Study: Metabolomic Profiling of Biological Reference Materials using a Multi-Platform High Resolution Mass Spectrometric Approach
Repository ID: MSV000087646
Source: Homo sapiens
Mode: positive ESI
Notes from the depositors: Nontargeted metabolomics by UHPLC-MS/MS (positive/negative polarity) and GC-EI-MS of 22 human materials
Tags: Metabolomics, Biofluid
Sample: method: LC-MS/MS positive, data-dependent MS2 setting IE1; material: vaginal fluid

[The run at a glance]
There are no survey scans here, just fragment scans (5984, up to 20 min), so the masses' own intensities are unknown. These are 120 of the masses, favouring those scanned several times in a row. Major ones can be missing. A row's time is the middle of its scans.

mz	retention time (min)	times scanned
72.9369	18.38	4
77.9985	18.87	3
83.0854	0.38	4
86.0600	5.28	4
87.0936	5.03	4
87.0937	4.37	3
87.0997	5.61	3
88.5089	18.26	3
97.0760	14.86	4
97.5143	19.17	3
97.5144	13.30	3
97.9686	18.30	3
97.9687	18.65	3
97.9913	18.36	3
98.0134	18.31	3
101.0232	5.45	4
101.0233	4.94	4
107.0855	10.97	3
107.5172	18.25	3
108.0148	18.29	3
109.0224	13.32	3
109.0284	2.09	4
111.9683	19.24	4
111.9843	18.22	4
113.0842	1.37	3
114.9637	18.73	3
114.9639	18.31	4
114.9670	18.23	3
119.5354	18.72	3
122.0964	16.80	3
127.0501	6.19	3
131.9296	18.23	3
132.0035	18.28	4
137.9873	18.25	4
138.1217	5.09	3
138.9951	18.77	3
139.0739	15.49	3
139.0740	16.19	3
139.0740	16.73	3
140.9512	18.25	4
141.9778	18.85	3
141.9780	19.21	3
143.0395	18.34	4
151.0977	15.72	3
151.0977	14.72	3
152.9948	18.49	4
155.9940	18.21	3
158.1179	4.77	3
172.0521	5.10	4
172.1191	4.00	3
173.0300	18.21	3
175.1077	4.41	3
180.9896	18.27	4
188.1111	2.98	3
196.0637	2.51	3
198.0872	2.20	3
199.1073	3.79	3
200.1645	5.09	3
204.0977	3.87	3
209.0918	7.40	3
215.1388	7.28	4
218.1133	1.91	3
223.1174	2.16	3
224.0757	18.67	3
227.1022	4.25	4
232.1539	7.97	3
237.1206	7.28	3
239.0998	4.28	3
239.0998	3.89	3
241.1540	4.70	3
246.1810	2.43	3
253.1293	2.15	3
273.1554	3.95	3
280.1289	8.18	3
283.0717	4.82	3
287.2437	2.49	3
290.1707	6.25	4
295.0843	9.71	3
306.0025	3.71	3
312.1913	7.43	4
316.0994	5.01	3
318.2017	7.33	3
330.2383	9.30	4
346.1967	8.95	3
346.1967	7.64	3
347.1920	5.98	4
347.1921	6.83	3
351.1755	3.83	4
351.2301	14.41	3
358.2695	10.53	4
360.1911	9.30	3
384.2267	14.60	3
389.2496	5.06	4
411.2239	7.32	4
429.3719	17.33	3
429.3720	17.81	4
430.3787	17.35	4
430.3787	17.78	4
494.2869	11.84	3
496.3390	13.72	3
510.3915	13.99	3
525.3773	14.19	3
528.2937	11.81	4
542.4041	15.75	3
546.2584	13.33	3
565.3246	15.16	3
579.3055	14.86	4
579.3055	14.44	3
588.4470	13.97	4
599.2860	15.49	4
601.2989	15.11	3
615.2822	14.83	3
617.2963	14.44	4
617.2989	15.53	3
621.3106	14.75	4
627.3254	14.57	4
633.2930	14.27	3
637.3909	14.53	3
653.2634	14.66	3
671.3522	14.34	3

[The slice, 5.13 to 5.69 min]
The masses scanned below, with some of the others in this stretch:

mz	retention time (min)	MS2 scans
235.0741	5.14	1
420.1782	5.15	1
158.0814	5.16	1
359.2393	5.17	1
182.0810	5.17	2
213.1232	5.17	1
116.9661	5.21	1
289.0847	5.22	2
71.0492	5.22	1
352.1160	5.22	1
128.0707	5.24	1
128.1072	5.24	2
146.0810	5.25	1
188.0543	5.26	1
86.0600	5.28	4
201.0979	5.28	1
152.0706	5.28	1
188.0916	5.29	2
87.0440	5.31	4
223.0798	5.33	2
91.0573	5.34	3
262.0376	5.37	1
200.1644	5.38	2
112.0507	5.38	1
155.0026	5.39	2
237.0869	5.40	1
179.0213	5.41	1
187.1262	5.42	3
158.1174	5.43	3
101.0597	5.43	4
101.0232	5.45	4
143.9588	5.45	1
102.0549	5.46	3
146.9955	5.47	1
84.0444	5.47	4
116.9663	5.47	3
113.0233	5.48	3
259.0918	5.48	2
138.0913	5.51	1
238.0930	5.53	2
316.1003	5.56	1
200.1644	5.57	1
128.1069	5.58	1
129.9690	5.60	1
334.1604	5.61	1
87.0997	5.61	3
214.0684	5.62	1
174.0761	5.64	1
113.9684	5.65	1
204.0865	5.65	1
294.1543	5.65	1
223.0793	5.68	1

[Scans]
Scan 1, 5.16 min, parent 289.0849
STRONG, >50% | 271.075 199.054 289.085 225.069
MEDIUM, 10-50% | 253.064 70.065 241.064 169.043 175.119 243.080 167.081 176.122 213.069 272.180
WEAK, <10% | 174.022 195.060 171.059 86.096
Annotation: Likely formula C11H16N2O5S ([M+H]+, ion C11H17N2O5S+). (p = 0.76).
Peaks:
  289.085: precursor
  271.075: C11H15N2O4S+ loss of H2O
  253.064: C11H13N2O3S+ loss of 2 H2O
  243.080: C10H15N2O3S+ loss of CH2O2
  241.064: C10H13N2O3S+ loss of CH4O2
  225.069: C10H13N2O2S+ loss of CH2O2 + H2O
  213.069: C9H13N2O2S+ loss of C2H4O3
  199.054: C8H11N2O2S+ loss of C3H6O3
  174.022: C6H8NO3S+
  171.059: C7H11N2OS+
  169.043: C7H9N2OS+
  167.081: C8H11N2O2+
  86.096: C5H12N+
  70.065: C4H8N+

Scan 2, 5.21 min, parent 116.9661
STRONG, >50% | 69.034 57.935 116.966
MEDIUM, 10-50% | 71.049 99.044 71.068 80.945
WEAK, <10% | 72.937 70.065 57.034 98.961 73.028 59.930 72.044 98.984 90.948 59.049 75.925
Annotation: Likely inorganic or metal-containing ion. A better scan would help confirm this. (p = 0.78)

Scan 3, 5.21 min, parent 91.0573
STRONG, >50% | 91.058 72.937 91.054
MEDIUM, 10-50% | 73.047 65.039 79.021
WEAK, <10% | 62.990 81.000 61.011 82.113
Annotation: Mass differences fit H2O to 73.047.

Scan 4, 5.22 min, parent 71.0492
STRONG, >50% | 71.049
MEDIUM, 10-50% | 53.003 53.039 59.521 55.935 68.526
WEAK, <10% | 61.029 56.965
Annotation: Ion formula probably C4H7O+.

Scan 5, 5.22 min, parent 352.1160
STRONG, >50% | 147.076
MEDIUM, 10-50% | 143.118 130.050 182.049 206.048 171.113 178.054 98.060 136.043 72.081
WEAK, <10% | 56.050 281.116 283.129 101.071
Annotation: Small ions: 171.113 C8H15N2O2+, 147.076 C5H11N2O3+, 143.118 C7H15N2O+, 130.050 C5H8NO3+, 98.060 C5H8NO+, 72.081 C4H10N+, 56.050 C3H6N+.

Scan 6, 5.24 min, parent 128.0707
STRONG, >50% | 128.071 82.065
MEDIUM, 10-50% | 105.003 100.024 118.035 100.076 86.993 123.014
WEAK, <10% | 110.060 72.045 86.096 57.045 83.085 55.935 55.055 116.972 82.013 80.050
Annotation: Ion formula probably C6H10NO2+.

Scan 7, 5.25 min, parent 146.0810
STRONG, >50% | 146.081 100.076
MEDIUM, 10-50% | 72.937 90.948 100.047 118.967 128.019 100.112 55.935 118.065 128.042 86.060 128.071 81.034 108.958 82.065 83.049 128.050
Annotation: Likely formula C6H11NO3 ([M+H]+, ion C6H12NO3+).

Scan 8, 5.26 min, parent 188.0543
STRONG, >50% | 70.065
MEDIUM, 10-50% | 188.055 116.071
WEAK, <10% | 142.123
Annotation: Small ions: 116.071 C5H10NO2+, 70.065 C4H8N+. Often a marker: 70.065 (proline immonium); isomers are possible.

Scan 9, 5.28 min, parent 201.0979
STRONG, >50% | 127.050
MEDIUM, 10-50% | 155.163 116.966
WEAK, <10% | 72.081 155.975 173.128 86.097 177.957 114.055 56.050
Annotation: Small ions: 127.050 C5H7N2O2+, 72.081 C4H10N+.

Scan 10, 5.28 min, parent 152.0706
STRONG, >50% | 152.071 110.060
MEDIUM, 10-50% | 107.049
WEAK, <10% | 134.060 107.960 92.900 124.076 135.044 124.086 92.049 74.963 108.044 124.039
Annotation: The ion is C8H10NO2+. (p = 1.00).
Peaks:
  152.071: precursor
  135.044: C8H7O2+ loss of NH3
  134.060: C8H8NO+ loss of H2O
  124.076: C7H10NO+ loss of CO
  110.060: C6H8NO+ loss of C2H2O
  107.049: C7H7O+ loss of CH3NO

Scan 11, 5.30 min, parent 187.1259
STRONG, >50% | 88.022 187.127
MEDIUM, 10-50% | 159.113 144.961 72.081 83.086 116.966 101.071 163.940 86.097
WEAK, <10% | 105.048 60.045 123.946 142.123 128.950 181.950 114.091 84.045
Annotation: Tentatively 3-cyclohexyl-1,1-dimethylthiourea, CN(C)C(=S)NC1CCCCC1 (C9H18N2S, [M+H]+). A better scan would help confirm this. (p = 0.69).
Peaks:
  187.127: precursor
  105.048: C3H9N2S+ loss of C6H10
  88.022: C3H6NS+ loss of C6H13N
  86.097: C5H12N+
  83.086: C6H11+
  72.081: C4H10N+
Ranked candidates for C9H18N2S [M+H]+:
  3-cyclohexyl-1,1-dimethylthiourea, CN(C)C(=S)NC1CCCCC1: 0.69
  other: 0.31

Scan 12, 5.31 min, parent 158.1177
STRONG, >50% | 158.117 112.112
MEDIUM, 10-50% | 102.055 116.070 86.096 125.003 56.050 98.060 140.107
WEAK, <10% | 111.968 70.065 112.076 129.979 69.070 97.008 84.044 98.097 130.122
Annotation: Likely formula C8H15NO2 ([M+H]+, ion C8H16NO2+). (p = 0.72).
Peaks:
  158.117: precursor
  140.107: C8H14NO+ loss of H2O
  130.122: C7H16NO+ loss of CO
  116.070: C5H10NO2+ loss of C3H6
  112.112: C7H14N+ loss of CH2O2
  112.076: C6H10NO+ loss of C2H6O
  102.055: C4H8NO2+ loss of C4H8
  98.097: C6H12N+ loss of C2H4O2
  98.060: C5H8NO+ loss of C3H8O
  86.096: C5H12N+ loss of C3H4O2
  84.044: C4H6NO+ loss of C4H10O
  70.065: C4H8N+ loss of C4H8O2
  69.070: C5H9+ loss of C3H7NO2
  56.050: C3H6N+

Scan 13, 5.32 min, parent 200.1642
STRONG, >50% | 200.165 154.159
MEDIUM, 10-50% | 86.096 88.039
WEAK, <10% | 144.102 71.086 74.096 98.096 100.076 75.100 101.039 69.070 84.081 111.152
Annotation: Likely formula C11H21NO2 ([M+H]+, ion C11H22NO2+). (p = 0.98). Class: Carboxylic acids and derivatives.
Peaks:
  200.165: precursor
  154.159: C10H20N+ loss of CH2O2
  144.102: C7H14NO2+ loss of C4H8
  100.076: C5H10NO+
  98.096: C6H12N+
  88.039: C3H6NO2+
  86.096: C5H12N+
  74.096: C4H12N+
  71.086: C5H11+

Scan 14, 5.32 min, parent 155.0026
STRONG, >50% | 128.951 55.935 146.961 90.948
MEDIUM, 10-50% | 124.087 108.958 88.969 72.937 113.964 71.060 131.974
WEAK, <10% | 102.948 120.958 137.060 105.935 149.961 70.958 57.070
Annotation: Likely inorganic or metal-containing ion. (p = 0.80)

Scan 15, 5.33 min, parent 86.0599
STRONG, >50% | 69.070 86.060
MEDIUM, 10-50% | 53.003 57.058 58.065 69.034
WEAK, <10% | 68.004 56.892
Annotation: Likely formula C4H7NO ([M+H]+, ion C4H8NO+).

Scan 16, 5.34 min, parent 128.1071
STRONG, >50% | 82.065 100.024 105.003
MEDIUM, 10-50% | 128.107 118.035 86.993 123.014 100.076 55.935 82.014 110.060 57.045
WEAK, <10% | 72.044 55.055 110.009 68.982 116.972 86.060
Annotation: The ion is C7H14NO+.

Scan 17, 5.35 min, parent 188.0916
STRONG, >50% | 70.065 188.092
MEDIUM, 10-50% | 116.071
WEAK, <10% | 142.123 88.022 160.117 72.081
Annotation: Likely formula C8H13NO4 ([M+H]+, ion C8H14NO4+). (p = 0.78). Class: Carboxylic acids and derivatives.
Peaks:
  188.092: precursor
  116.071: C5H10NO2+ loss of C3H4O2
  70.065: C4H8N+
Ranked candidates for C8H13NO4 [M+H]+:
  2-[(2S)-pyrrolidine-2-carbonyl]oxypropanoic acid, CC(OC(=O)C1CCCN1)C(=O)O: 0.14
  other: 0.86

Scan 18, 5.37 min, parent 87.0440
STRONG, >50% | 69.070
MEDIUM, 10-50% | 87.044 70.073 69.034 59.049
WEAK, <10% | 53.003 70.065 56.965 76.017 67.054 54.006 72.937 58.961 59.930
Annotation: Likely formula C4H6O2 ([M+H]+, ion C4H7O2+).

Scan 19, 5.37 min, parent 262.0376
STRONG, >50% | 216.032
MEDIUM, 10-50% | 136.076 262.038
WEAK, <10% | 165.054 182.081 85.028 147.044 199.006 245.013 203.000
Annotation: [M+H]+ of C9H11NO6S, probably tyrosine O-sulfate, NC(Cc1ccc(OS(=O)(=O)O)cc1)C(=O)O. (p = 0.75).
Peaks:
  262.038: precursor
  216.032: C8H10NO4S+ loss of CH2O2
  182.081: C9H12NO3+ loss of SO3
  165.054: C9H9O3+ loss of H3NO3S
  136.076: C8H10NO+ tyrosine immonium
  85.028: C4H5O2+
Ranked candidates for C9H11NO6S [M+H]+:
  tyrosine O-sulfate, NC(Cc1ccc(OS(=O)(=O)O)cc1)C(=O)O: 0.75
  other: 0.25

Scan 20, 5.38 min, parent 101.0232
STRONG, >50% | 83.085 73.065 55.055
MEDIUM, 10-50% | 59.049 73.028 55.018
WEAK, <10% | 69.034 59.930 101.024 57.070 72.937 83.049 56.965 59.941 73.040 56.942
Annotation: Ion formula probably C4H5O3+. Much of the strong signal is not assigned to this ion.

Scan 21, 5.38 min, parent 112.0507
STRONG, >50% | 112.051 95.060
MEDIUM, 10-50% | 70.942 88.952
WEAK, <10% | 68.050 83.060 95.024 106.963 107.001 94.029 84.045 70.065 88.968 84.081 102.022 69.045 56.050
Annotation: Likely formula C4H5N3O ([M+H]+, ion C4H6N3O+).

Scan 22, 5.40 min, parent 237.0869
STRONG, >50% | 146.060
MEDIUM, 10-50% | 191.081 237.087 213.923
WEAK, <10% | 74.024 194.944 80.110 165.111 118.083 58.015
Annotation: The ion is C11H13N2O4+. (p = 0.99).
Peaks:
  237.087: precursor
  191.081: C10H11N2O2+ loss of CH2O2
  146.060: C9H8NO+ loss of C2H5NO3
  74.024: C2H4NO2+
Ranked candidates for C11H12N2O4 [M+H]+:
  3-(3-hydroxy-2-oxo-2,3-dihydro-1H-indol-3-yl)-alanine, NC(CC1(O)C(=O)Nc2ccccc21)C(=O)O: 0.18
  O=C(O)C(Cc1c[nH]c2ccc(O)cc12)NO: 0.06
  Formylkynurenine, NC(CC(=O)c1ccccc1NC=O)C(=O)O: 0.04
  other: 0.72

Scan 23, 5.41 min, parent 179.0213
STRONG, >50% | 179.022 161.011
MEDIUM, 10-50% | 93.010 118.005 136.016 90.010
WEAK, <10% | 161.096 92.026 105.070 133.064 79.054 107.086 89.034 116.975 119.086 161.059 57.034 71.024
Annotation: Likely formula C5H7ClN2O3 ([M+H]+, ion C5H8ClN2O3+). (p = 0.73).
Peaks:
  179.022: precursor
  161.011: C5H6ClN2O2+ loss of H2O
  136.016: C4H7ClNO2+ loss of HNCO
  118.005: C4H5ClNO+ loss of CH3NO2
  116.975: C4H2ClO2+ loss of CH6N2O
  93.010: C3H6ClO+ loss of C2H2N2O2
  92.026: C3H7ClN+ loss of C2HNO3
  90.010: C3H5ClN+ loss of C2H3NO3
  89.034: C2H5N2O2+ loss of C3H3ClO
  71.024: C2H3N2O+
  57.034: C3H5O+

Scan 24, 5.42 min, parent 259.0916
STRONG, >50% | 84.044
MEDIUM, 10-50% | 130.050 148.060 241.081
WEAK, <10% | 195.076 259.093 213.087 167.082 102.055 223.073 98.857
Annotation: Tentatively Glu-glu, NC(CCC(=O)O)C(=O)NC(CCC(=O)O)C(=O)O or a related isomer (C10H16N2O7, [M+H-H2O]+). (p = 0.54).
Peaks:
  259.093: precursor
  241.081: C10H13N2O5+ loss of H2O
  213.087: C9H13N2O4+ loss of CH2O2
  195.076: C9H11N2O3+ loss of CH2O2 + H2O
  167.082: C8H11N2O2+ loss of C2H4O4
  148.060: C5H10NO4+
  130.050: C5H8NO3+
  102.055: C4H8NO2+
  84.044: C4H6NO+

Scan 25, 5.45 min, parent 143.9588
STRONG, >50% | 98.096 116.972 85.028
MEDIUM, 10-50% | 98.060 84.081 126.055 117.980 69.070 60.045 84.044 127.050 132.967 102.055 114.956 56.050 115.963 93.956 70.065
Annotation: Likely inorganic or metal-containing ion. (p = 0.80)

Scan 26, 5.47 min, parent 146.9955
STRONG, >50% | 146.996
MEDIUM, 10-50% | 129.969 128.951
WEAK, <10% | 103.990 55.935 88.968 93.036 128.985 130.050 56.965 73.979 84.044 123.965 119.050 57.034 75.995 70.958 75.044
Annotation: Tentatively 5-Chloro-uracil, O=c1[nH]cc(Cl)c(=O)[nH]1 or a related isomer (C4H3ClN2O2, [M+H]+). (p = 0.70).
Peaks:
  146.996: precursor
  129.969: C4HClNO2+ loss of NH3
  128.985: C4H2ClN2O+ loss of H2O
  103.990: C3H3ClNO+ loss of HNCO
  75.995: C2H3ClN+ loss of C2HNO2
  73.979: C2HClN+ loss of C2H3NO2
Ranked candidates for C4H3ClN2O2 [M+H]+:
  5-Chloro-uracil, O=c1[nH]cc(Cl)c(=O)[nH]1: 0.39
  other: 0.61

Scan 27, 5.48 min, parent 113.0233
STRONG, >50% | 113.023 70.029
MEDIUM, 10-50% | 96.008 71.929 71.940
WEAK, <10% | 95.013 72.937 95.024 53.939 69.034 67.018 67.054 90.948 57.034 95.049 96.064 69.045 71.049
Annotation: Likely formula C5H4O3 ([M+H]+, ion C5H5O3+).

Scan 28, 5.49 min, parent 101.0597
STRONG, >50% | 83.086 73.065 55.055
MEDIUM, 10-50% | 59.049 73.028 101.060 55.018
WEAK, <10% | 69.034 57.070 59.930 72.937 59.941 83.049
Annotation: Likely formula C5H8O2 ([M+H]+, ion C5H9O2+). (p = 0.98).
Peaks:
  101.060: precursor
  73.065: C4H9O+ loss of CO
  73.028: C3H5O2+ loss of C2H4
  69.034: C4H5O+ loss of CH4O
  59.049: C3H7O+ loss of C2H2O
  57.070: C4H9+ loss of CO2
  55.055: C4H7+ loss of CH2O2
  55.018: C3H3O+ loss of C2H6O
Ranked candidates for C5H8O2 [M+H]+:
  Methyl methacrylate, C=C(C)C(=O)OC: 0.26
  Tiglic acid, CC=C(C)C(=O)O: 0.05
  other: 0.69

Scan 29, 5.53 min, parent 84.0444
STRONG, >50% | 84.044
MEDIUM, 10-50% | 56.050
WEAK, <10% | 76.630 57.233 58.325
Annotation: Likely formula C4H5NO ([M+H]+, ion C4H6NO+). A better scan would help confirm this. (p = 0.84).
Peaks:
  84.044: precursor
  56.050: C3H6N+ loss of CO

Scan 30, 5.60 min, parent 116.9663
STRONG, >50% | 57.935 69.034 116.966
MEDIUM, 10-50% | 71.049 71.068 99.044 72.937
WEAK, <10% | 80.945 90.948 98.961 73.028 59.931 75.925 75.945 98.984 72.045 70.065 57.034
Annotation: Likely inorganic or metal-containing ion. (p = 0.80)

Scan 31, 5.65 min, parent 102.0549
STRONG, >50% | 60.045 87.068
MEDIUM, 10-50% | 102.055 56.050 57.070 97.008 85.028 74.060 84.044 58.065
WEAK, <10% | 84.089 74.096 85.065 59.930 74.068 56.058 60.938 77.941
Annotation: The ion is C4H8NO2+. (p = 1.00).
Peaks:
  102.055: precursor
  85.028: C4H5O2+ loss of NH3
  84.044: C4H6NO+ loss of H2O
  74.060: C3H8NO+ loss of CO
  60.045: C2H6NO+ loss of C2H2O
  58.065: C3H8N+ loss of CO2
  56.050: C3H6N+ loss of CH2O2

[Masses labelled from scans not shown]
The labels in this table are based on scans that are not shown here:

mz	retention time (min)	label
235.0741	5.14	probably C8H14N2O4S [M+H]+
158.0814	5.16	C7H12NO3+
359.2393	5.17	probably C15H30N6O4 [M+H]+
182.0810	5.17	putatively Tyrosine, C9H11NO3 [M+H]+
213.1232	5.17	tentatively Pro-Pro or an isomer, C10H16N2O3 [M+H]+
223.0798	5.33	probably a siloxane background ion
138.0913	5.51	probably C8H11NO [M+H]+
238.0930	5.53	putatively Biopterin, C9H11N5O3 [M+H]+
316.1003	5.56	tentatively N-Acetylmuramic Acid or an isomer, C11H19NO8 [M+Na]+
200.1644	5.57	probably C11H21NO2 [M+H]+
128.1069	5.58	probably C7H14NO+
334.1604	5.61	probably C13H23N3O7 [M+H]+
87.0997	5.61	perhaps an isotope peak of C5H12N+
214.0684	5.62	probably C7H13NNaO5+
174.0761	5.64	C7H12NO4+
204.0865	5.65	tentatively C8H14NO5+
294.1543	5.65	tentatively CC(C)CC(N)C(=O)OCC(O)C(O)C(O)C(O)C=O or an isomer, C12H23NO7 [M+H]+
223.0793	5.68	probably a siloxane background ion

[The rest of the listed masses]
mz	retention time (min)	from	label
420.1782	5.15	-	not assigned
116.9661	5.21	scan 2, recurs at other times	probably an inorganic or metal-containing ion (perhaps background, or a peak's tail)
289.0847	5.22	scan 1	probably C11H16N2O5S [M+H]+
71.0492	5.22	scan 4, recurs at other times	tentatively C4H7O+ (perhaps background, or a peak's tail)
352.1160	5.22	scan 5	not assigned
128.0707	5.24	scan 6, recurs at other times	tentatively C6H10NO2+ (perhaps background, or a peak's tail)
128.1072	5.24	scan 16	probably C7H14NO+
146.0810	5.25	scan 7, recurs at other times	probably C6H11NO3 [M+H]+ (perhaps background, or a peak's tail)
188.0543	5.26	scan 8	not assigned
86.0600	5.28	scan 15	probably C4H7NO [M+H]+
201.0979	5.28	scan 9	not assigned
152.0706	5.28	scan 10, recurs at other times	C8H10NO2+ (perhaps background, or a peak's tail)
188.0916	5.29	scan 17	probably C8H13NO4 [M+H]+
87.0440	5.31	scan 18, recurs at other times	probably C4H6O2 [M+H]+ (perhaps background, or a peak's tail)
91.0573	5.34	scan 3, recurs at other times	not assigned (perhaps background, or a peak's tail)
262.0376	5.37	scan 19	likely tyrosine O-sulfate, C9H11NO6S [M+H]+
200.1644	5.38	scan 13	probably C11H21NO2 [M+H]+
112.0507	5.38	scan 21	probably C4H5N3O [M+H]+
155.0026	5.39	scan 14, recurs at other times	probably an inorganic or metal-containing ion (perhaps background, or a peak's tail)
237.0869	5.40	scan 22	C11H13N2O4+
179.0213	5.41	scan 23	probably C5H7ClN2O3 [M+H]+
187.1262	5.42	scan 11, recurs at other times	tentatively 3-cyclohexyl-1,1-dimethylthiourea, C9H18N2S [M+H]+ (perhaps background, or a peak's tail)
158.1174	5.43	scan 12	probably C8H15NO2 [M+H]+
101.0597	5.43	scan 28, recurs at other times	probably C5H8O2 [M+H]+ (perhaps background, or a peak's tail)
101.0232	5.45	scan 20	tentatively C4H5O3+ (the spectrum may be mixed)
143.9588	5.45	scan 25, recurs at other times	probably an inorganic or metal-containing ion (perhaps background, or a peak's tail)
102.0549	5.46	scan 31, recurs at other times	C4H8NO2+ (perhaps background, or a peak's tail)
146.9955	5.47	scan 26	tentatively 5-Chloro-uracil or an isomer, C4H3ClN2O2 [M+H]+, often an added standard
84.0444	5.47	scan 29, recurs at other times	probably C4H5NO [M+H]+ (perhaps background, or a peak's tail)
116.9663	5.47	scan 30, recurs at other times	probably an inorganic or metal-containing ion (perhaps background, or a peak's tail)
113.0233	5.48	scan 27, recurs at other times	probably C5H4O3 [M+H]+ (perhaps background, or a peak's tail)
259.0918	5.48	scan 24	tentatively Glu-glu or an isomer, C10H16N2O7 [M+H-H2O]+
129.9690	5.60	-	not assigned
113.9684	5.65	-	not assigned